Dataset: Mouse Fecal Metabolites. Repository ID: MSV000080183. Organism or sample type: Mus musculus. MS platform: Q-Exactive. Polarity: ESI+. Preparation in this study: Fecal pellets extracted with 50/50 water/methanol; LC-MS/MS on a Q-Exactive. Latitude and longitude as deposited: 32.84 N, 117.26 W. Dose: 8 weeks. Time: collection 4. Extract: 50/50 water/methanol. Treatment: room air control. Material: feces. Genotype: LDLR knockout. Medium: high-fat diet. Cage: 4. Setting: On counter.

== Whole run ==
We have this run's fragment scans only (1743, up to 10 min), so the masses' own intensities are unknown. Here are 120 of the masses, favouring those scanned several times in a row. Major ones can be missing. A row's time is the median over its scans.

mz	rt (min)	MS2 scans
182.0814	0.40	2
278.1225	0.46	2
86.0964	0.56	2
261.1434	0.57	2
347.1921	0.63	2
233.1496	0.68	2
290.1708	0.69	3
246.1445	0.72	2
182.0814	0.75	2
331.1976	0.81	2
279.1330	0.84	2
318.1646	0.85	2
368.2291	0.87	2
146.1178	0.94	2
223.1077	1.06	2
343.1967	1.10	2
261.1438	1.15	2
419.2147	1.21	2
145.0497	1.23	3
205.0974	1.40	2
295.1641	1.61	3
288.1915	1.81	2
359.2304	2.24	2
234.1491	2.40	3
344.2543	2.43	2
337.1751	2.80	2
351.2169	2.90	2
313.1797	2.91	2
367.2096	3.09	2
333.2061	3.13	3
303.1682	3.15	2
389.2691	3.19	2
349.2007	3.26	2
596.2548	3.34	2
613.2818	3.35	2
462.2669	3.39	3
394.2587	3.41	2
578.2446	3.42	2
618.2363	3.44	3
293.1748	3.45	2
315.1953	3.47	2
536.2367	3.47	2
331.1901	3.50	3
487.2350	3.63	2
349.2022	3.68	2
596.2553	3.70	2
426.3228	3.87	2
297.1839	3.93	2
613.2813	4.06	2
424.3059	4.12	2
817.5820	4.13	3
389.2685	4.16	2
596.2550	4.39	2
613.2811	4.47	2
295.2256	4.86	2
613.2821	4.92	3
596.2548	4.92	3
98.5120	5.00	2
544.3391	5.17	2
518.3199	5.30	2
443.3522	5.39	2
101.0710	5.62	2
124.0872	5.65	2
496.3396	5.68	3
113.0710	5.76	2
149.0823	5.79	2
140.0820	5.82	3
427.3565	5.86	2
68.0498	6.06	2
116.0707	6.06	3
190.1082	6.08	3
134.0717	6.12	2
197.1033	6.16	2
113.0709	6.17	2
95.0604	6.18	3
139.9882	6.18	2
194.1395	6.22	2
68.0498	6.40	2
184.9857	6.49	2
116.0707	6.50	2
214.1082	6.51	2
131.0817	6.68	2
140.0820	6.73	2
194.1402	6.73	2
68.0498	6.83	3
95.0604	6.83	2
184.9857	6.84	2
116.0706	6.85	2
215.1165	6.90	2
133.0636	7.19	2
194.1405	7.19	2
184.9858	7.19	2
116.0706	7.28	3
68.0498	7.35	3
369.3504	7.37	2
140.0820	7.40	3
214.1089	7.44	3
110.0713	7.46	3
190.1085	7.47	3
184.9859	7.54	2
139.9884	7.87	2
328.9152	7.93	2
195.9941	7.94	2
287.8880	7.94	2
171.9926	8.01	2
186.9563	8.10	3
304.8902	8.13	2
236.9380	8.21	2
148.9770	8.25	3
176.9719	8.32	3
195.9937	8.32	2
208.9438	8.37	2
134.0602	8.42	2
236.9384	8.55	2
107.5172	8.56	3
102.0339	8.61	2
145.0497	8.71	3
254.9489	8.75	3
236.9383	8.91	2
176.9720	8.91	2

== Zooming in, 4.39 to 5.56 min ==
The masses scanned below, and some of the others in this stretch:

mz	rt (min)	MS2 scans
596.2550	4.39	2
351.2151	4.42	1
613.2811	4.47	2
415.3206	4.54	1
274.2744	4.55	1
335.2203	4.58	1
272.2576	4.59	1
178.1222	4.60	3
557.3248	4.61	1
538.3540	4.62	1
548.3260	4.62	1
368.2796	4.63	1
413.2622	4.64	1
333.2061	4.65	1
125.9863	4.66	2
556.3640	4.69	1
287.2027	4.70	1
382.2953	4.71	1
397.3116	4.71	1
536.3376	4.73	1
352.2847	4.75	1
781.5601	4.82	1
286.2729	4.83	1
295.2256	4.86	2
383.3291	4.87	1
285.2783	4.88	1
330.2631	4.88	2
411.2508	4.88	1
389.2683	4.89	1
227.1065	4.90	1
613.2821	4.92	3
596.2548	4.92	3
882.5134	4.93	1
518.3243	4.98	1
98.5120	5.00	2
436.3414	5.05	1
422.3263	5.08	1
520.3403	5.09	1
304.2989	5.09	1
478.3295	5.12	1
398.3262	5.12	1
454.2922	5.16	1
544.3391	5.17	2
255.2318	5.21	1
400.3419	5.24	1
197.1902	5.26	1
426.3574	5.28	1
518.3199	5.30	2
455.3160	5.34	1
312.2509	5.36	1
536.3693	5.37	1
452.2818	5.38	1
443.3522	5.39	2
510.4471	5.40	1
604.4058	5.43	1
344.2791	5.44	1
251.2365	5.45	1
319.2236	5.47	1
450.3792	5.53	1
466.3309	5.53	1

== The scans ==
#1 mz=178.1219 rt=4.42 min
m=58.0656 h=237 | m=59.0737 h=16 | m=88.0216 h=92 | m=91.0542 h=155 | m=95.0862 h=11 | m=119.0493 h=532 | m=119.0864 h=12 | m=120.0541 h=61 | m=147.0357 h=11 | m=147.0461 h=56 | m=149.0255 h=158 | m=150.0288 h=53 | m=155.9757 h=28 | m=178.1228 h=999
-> C11H16NO+; most likely C11H16NO as [M]+. No structure assigned. This scan alone may not settle the call.
Candidates for C11H16NO [M]+, with the chance of each: (2-formylphenyl)methyl-trimethylazanium, C[N+](C)(C)Cc1ccccc1C=O, p=0.26; (3-formylphenyl)methyl-trimethylazanium, C[N+](C)(C)Cc1cccc(C=O)c1, p=0.20; trimethyl(phenacyl)azanium, C[N+](C)(C)CC(=O)c1ccccc1, p=0.07; none of these, p=0.47
Peak assignments: 178.1228: precursor; 119.0493: C8H7O+; 91.0542: C7H7+; 58.0656: C3H8N+

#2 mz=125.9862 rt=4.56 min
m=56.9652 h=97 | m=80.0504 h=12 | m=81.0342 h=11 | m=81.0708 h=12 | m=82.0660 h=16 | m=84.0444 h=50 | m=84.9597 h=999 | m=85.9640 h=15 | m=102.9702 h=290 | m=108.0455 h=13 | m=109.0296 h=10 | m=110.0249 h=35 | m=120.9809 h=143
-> Reads as calcium adduct ion (CaC3H4NO2+).

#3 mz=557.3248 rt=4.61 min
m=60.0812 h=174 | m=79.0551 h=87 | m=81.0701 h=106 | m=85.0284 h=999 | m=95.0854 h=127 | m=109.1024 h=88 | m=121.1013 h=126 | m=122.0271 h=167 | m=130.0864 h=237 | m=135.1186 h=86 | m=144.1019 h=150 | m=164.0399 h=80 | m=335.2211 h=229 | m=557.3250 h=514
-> Low-mass fragments fit 121.1013 C9H13+, 109.1024 C8H13+, 95.0854 C7H11+, 85.0284 C4H5O2+, 81.0701 C6H9+, 79.0551 C6H7+, 60.0812 C3H10N+. Often a marker: 85.0284 (the acylcarnitine marker); isomers are possible. No formula scored well. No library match.

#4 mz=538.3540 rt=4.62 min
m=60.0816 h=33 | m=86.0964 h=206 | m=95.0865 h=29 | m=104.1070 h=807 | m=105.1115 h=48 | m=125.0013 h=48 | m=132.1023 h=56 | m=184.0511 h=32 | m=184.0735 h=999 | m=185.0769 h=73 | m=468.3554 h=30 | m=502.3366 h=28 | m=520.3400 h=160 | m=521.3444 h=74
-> Likely the lipid LPC 18:1;O (C26H52NO8P, [M+H]+).
Peak assignments: 520.3400: C26H51NO7P+; 184.0735: C5H15NO4P+; 132.1023: C6H14NO2+; 104.1070: C5H14NO+; 86.0964: C5H12N+

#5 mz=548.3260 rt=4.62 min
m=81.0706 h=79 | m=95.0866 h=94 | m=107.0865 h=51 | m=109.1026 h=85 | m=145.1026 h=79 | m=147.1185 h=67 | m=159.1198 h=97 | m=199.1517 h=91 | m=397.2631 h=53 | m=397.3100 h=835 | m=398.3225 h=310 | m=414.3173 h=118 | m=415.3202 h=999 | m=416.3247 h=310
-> Ion formula probably C27H50NO8S+.

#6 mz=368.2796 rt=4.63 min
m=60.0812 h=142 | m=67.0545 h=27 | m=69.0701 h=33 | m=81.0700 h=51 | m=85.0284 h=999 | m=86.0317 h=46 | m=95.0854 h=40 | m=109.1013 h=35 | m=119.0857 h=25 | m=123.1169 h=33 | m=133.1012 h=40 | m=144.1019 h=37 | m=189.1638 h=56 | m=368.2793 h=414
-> Fragments are those of a acylcarnitine. Mass fits CAR 14:2, C21H37NO4, as [M+H]+.
Peak assignments: 368.2793: precursor; 189.1638: C14H21+; 133.1012: C10H13+; 95.0854: C7H11+; 85.0284: C4H5O2+; 81.0700: C6H9+; 60.0812: C3H10N+

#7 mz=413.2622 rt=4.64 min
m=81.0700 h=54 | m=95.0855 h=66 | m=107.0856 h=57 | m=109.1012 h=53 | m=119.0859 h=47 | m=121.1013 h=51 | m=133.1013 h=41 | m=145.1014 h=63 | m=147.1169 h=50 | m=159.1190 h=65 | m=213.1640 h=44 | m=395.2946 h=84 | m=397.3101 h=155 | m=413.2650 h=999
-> Low-mass fragments fit 147.1169 C11H15+, 145.1014 C11H13+, 133.1013 C10H13+, 121.1013 C9H13+, 119.0859 C9H11+, 109.1012 C8H13+, 107.0856 C8H11+, 95.0855 C7H11+, 81.0700 C6H9+. No formula scored well. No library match.

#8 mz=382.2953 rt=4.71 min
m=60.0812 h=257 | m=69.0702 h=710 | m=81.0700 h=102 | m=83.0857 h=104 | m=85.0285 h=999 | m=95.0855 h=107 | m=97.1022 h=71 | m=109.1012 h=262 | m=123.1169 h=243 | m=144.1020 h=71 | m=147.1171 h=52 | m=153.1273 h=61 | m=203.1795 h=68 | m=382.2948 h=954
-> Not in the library, but it fragments like CAR 18:2 offset by -42.0470 = -C3H6. Formula C22H39NO4, [M+H]+. The scaffold is a hypothesis.
Peak assignments: 382.2948: precursor; 203.1795: C15H23+; 147.1171: C11H15+; 144.1020: C7H14NO2+; 123.1169: C9H15+; 109.1012: C8H13+; 97.1022: C7H13+; 95.0855: C7H11+; 85.0285: C4H5O2+; 83.0857: C6H11+; 81.0700: C6H9+; 69.0702: C5H9+; 60.0812: C3H10N+

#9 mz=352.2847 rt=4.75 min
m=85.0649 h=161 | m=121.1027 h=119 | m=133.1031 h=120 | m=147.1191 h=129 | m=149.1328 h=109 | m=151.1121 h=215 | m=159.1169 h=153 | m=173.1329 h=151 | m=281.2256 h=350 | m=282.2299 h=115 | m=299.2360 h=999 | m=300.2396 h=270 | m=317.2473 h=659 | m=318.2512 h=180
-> C21H38NO3+; most likely C21H34O3 as [M+NH4]+. No structure assigned. Likely class: Steroids and steroid derivatives.
Candidates for C21H34O3 [M+NH4]+, with the chance of each: 5alpha-pregnan-3alpha,11beta-diol-20-one, CC(=O)C1CCC2C3CCC4CC(O)CCC4(C)C3C(O)CC12C, p=0.14; CC(=O)C1CCC2C3CC(O)C4CC(O)CCC4(C)C3CCC12C, p=0.10; 3alpha,12alpha-Dihydroxy-5beta-pregnan-20-one, CC(=O)C1CCC2C3CCC4CC(O)CCC4(C)C3CC(O)C12C, p=0.04; CC(=O)C1(O)CCC2C3CCC4CC(O)CCC4(C)C3CCC21C, p=0.04; none of these, p=0.68
Peak assignments: 317.2473: C21H33O2+; 299.2360: C21H31O+; 281.2256: C21H29+; 173.1329: C13H17+; 159.1169: C12H15+; 151.1121: C10H15O+; 149.1328: C11H17+; 85.0649: C5H9O+

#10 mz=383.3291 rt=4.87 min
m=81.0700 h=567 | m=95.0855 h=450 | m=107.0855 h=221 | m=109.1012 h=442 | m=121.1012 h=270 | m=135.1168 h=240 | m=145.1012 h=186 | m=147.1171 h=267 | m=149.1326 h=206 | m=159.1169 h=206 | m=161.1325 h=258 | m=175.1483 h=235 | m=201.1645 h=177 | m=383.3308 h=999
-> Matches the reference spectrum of 24-oxocholesterol (LMST01010133). Formula C27H44O2, ion [M+H-H2O]+, structure CC(C)C(=O)CCC(C)C1CCC2C3CC=C4CC(O)CCC4(C)C3CCC12C. (Steroids and steroid derivatives).
Peak assignments: 383.3308: precursor; 201.1645: C15H21+; 175.1483: C13H19+; 161.1325: C12H17+; 159.1169: C12H15+; 149.1326: C11H17+; 147.1171: C11H15+; 145.1012: C11H13+; 135.1168: C10H15+; 121.1012: C9H13+; 109.1012: C8H13+; 107.0855: C8H11+; 95.0855: C7H11+; 81.0700: C6H9+

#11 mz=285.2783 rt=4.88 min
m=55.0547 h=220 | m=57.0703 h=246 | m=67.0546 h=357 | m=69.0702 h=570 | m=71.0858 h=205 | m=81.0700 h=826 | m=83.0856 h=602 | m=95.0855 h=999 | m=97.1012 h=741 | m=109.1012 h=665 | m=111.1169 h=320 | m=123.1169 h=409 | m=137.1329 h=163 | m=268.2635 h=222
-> The ion is C18H37O2+. Likely class: Fatty Acyls.
Peak assignments: 137.1329: C10H17+; 123.1169: C9H15+; 111.1169: C8H15+; 109.1012: C8H13+; 97.1012: C7H13+; 95.0855: C7H11+; 83.0856: C6H11+; 81.0700: C6H9+; 71.0858: C5H11+; 69.0702: C5H9+; 67.0546: C5H7+; 57.0703: C4H9+; 55.0547: C4H7+

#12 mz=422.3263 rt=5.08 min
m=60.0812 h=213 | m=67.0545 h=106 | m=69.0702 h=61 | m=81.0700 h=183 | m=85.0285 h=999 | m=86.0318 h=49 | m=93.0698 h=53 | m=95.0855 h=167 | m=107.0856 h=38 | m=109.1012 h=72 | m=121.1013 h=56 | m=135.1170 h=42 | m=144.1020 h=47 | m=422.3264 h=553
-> Lipid: CAR 18:3 (C25H43NO4, [M+H]+).
Peak assignments: 422.3264: precursor; 144.1020: C7H14NO2+; 135.1170: C10H15+; 121.1013: C9H13+; 109.1012: C8H13+; 95.0855: C7H11+; 93.0698: C7H9+; 85.0285: C4H5O2+; 81.0700: C6H9+; 69.0702: C5H9+; 67.0545: C5H7+; 60.0812: C3H10N+

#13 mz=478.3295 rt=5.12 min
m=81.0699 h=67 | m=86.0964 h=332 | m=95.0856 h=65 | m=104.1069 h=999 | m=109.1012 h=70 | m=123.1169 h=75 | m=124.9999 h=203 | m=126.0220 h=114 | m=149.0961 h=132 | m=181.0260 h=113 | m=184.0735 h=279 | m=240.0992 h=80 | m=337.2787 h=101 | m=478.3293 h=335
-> C24H49NO6P+; most likely C24H48NO6P as [M+H]+. No structure assigned. Likely class: Glycerophospholipids.
Peak assignments: 478.3293: precursor; 240.0992: C8H19NO5P+; 184.0735: C5H15NO4P+; 181.0260: C5H10O5P+; 149.0961: C10H13O+; 124.9999: C2H6O4P+; 123.1169: C9H15+; 109.1012: C8H13+; 104.1069: C5H14NO+; 95.0856: C7H11+; 86.0964: C5H12N+; 81.0699: C6H9+

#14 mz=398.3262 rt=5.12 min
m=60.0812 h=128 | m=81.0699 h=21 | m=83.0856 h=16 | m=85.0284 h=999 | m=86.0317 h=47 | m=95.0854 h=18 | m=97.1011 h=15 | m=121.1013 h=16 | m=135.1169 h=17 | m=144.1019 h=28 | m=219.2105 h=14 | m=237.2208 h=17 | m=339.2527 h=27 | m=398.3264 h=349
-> The ion is C23H44NO4+. Likely class: Fatty Acyls.
Peak assignments: 398.3264: precursor; 85.0284: C4H5O2+; 60.0812: C3H10N+

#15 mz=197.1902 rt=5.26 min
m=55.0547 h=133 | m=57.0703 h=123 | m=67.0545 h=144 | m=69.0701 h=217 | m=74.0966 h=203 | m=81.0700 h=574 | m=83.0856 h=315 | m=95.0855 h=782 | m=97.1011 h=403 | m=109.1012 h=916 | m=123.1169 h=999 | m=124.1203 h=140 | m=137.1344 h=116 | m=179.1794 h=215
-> The ion is C13H25O+.
Peak assignments: 179.1794: C13H23+; 123.1169: C9H15+; 109.1012: C8H13+; 97.1011: C7H13+; 95.0855: C7H11+; 83.0856: C6H11+; 81.0700: C6H9+; 69.0701: C5H9+; 67.0545: C5H7+; 57.0703: C4H9+; 55.0547: C4H7+

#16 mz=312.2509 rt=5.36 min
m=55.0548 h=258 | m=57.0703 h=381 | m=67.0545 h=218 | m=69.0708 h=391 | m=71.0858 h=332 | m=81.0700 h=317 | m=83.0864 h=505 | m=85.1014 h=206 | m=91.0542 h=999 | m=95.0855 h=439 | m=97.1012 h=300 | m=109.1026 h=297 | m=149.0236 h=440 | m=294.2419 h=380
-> The ion is C18H34NO3+.
Peak assignments: 294.2419: C18H32NO2+; 97.1012: C7H13+; 95.0855: C7H11+; 91.0542: C7H7+; 85.1014: C6H13+; 83.0864: C6H11+; 81.0700: C6H9+; 71.0858: C5H11+; 69.0708: C5H9+; 67.0545: C5H7+; 57.0703: C4H9+; 55.0548: C4H7+

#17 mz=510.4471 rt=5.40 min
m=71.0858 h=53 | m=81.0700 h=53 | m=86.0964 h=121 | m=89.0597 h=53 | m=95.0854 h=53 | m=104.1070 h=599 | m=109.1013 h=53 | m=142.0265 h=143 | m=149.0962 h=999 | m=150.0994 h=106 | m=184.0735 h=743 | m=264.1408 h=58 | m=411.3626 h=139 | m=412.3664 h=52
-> Low-mass fragments fit 109.1013 C8H13+, 104.1070 C5H14NO+, 95.0854 C7H11+, 89.0597 C4H9O2+, 86.0964 C5H12N+, 81.0700 C6H9+, 71.0858 C5H11+. Often a marker: 104.1070 (choline); isomers are possible. No formula scored well. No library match.

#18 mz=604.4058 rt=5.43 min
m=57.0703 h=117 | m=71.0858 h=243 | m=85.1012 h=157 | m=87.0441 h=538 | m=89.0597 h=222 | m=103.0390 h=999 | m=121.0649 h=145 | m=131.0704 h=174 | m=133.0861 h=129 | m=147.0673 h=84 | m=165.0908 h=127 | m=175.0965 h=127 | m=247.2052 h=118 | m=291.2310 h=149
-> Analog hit: Nonoxynol-9 | CCCCCCCCCc1ccc(OCCOCCOCCOCCOCCOCCOCCOCCOCCO)cc1 | [M+NH4]+ | delta -30.0470 | -C2H6. That gives C31H54O10 ([M+NH4]+). The formula is firmer than the structure.
Peak assignments: 291.2310: C19H31O2+; 247.2052: C17H27O+; 175.0965: C8H15O4+; 165.0908: C10H13O2+; 133.0861: C6H13O3+; 131.0704: C6H11O3+; 121.0649: C8H9O+; 103.0390: C4H7O3+; 89.0597: C4H9O2+; 87.0441: C4H7O2+; 85.1012: C6H13+; 71.0858: C5H11+; 57.0703: C4H9+

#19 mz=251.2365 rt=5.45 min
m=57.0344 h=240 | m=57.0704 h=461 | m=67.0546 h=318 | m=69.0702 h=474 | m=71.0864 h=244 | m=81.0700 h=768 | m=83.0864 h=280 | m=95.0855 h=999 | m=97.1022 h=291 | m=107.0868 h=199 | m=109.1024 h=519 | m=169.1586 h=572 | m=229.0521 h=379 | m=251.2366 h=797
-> The ion is C17H31O+. Likely class: Organooxygen compounds.
Peak assignments: 251.2366: precursor; 169.1586: C11H21O+; 109.1024: C8H13+; 97.1022: C7H13+; 95.0855: C7H11+; 83.0864: C6H11+; 81.0700: C6H9+; 71.0864: C5H11+; 69.0702: C5H9+; 67.0546: C5H7+; 57.0704: C4H9+; 57.0344: C3H5O+

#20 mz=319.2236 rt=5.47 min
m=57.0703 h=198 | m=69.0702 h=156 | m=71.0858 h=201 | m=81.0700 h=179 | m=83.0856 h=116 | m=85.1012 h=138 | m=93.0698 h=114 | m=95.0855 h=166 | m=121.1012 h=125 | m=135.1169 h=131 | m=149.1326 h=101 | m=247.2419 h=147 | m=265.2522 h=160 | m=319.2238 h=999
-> The ion is C18H32NaO3+. Another ion of the same compound would help confirm this.
Peak assignments: 319.2238: precursor; 149.1326: C11H17+; 135.1169: C10H15+; 121.1012: C9H13+; 95.0855: C7H11+; 93.0698: C7H9+; 85.1012: C6H13+; 83.0856: C6H11+; 81.0700: C6H9+; 71.0858: C5H11+; 69.0702: C5H9+; 57.0703: C4H9+

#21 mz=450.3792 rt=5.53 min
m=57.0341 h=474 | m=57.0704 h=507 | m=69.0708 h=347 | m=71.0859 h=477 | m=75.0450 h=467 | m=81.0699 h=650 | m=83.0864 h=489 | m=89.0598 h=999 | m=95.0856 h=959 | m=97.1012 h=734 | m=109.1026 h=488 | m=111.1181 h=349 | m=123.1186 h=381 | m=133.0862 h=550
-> C24H52NO6+; most likely C24H48O6 as [M+NH4]+. No structure assigned.
Peak assignments: 97.1012: C7H13+; 95.0856: C7H11+; 83.0864: C6H11+; 81.0699: C6H9+; 75.0450: C3H7O2+; 71.0859: C5H11+; 69.0708: C5H9+; 57.0704: C4H9+; 57.0341: C3H5O+

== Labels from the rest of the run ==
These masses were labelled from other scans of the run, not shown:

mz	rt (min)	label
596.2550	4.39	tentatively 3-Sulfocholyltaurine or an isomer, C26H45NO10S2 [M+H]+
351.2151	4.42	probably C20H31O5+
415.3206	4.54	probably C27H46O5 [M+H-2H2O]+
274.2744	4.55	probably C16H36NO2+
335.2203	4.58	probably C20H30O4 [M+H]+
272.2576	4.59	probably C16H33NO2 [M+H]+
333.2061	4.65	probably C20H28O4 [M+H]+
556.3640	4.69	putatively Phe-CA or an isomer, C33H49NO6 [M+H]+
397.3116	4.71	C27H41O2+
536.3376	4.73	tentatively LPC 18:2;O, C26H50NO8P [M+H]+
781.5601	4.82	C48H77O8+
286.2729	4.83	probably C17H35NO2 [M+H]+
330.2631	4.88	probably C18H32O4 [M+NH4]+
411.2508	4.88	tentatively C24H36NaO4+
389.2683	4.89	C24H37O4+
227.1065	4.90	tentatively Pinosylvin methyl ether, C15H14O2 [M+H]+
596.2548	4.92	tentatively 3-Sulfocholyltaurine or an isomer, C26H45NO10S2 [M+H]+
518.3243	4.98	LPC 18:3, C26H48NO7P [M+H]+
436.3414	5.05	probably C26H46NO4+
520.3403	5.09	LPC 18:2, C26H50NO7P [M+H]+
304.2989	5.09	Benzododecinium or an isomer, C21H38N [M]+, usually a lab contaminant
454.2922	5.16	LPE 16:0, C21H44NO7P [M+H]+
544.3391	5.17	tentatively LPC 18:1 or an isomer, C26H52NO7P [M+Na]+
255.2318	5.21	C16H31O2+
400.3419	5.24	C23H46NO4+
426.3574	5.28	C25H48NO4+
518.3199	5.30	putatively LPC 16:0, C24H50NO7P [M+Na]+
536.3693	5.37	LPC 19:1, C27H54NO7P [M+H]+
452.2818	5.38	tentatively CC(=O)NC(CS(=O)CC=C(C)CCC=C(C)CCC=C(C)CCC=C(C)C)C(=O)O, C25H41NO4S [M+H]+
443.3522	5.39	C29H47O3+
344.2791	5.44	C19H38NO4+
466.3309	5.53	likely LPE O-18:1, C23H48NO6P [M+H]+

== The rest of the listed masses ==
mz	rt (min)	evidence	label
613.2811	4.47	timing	probably [M+NH4]+ of the molecule that gives 596.2550 (tentatively 3-Sulfocholyltaurine or an isomer)
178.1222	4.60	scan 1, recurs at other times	probably C11H16NO [M]+ (perhaps background, or a peak's tail)
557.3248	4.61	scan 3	no label
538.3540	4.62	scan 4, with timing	likely LPC 18:1;O, C26H52NO8P [M+H]+, though it may just be [M+H-H2O]+ of the molecule that gives 556.3640 (putatively Phe-CA or an isomer)
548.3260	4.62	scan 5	tentatively C27H50NO8S+
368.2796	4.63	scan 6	CAR 14:2, C21H37NO4 [M+H]+
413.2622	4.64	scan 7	no label
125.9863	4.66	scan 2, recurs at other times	probably a calcium adduct ion (perhaps background, or a peak's tail)
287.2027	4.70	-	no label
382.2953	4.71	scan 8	probably C22H39NO4 [M+H]+
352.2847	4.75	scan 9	probably C21H34O3 [M+NH4]+
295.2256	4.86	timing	probably [M+H-H2O]+ of the molecule that gives 330.2631 (C18H32O4)
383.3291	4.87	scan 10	putatively 24-oxocholesterol (LMST01010133), C27H44O2 [M+H-H2O]+
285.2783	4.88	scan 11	C18H37O2+
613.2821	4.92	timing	probably [M+NH4]+ of the molecule that gives 596.2548 (tentatively 3-Sulfocholyltaurine or an isomer)
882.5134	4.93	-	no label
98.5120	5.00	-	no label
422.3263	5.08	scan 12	CAR 18:3, C25H43NO4 [M+H]+
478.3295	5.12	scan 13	probably C24H48NO6P [M+H]+
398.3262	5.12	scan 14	C23H44NO4+
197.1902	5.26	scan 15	C13H25O+
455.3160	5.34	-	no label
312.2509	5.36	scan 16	C18H34NO3+
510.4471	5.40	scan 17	no label
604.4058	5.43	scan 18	probably C31H54O10 [M+NH4]+
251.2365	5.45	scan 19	C17H31O+
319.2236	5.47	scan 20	probably C18H32NaO3+
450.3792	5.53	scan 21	probably C24H48O6 [M+NH4]+

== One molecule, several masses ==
- At 4.39 min, 2 masses probably come from one molecule, tentatively 3-Sulfocholyltaurine or an isomer (C26H45NO10S2): 596.2550 [M+H]+ and 613.2811 [M+NH4]+.
- At 4.88 min, 2 masses probably come from one molecule, C18H32O4: 330.2631 [M+NH4]+ and 295.2256 [M+H-H2O]+.
- At 4.92 min, 2 masses probably come from one molecule, tentatively 3-Sulfocholyltaurine or an isomer (C26H45NO10S2): 596.2548 [M+H]+ and 613.2821 [M+NH4]+.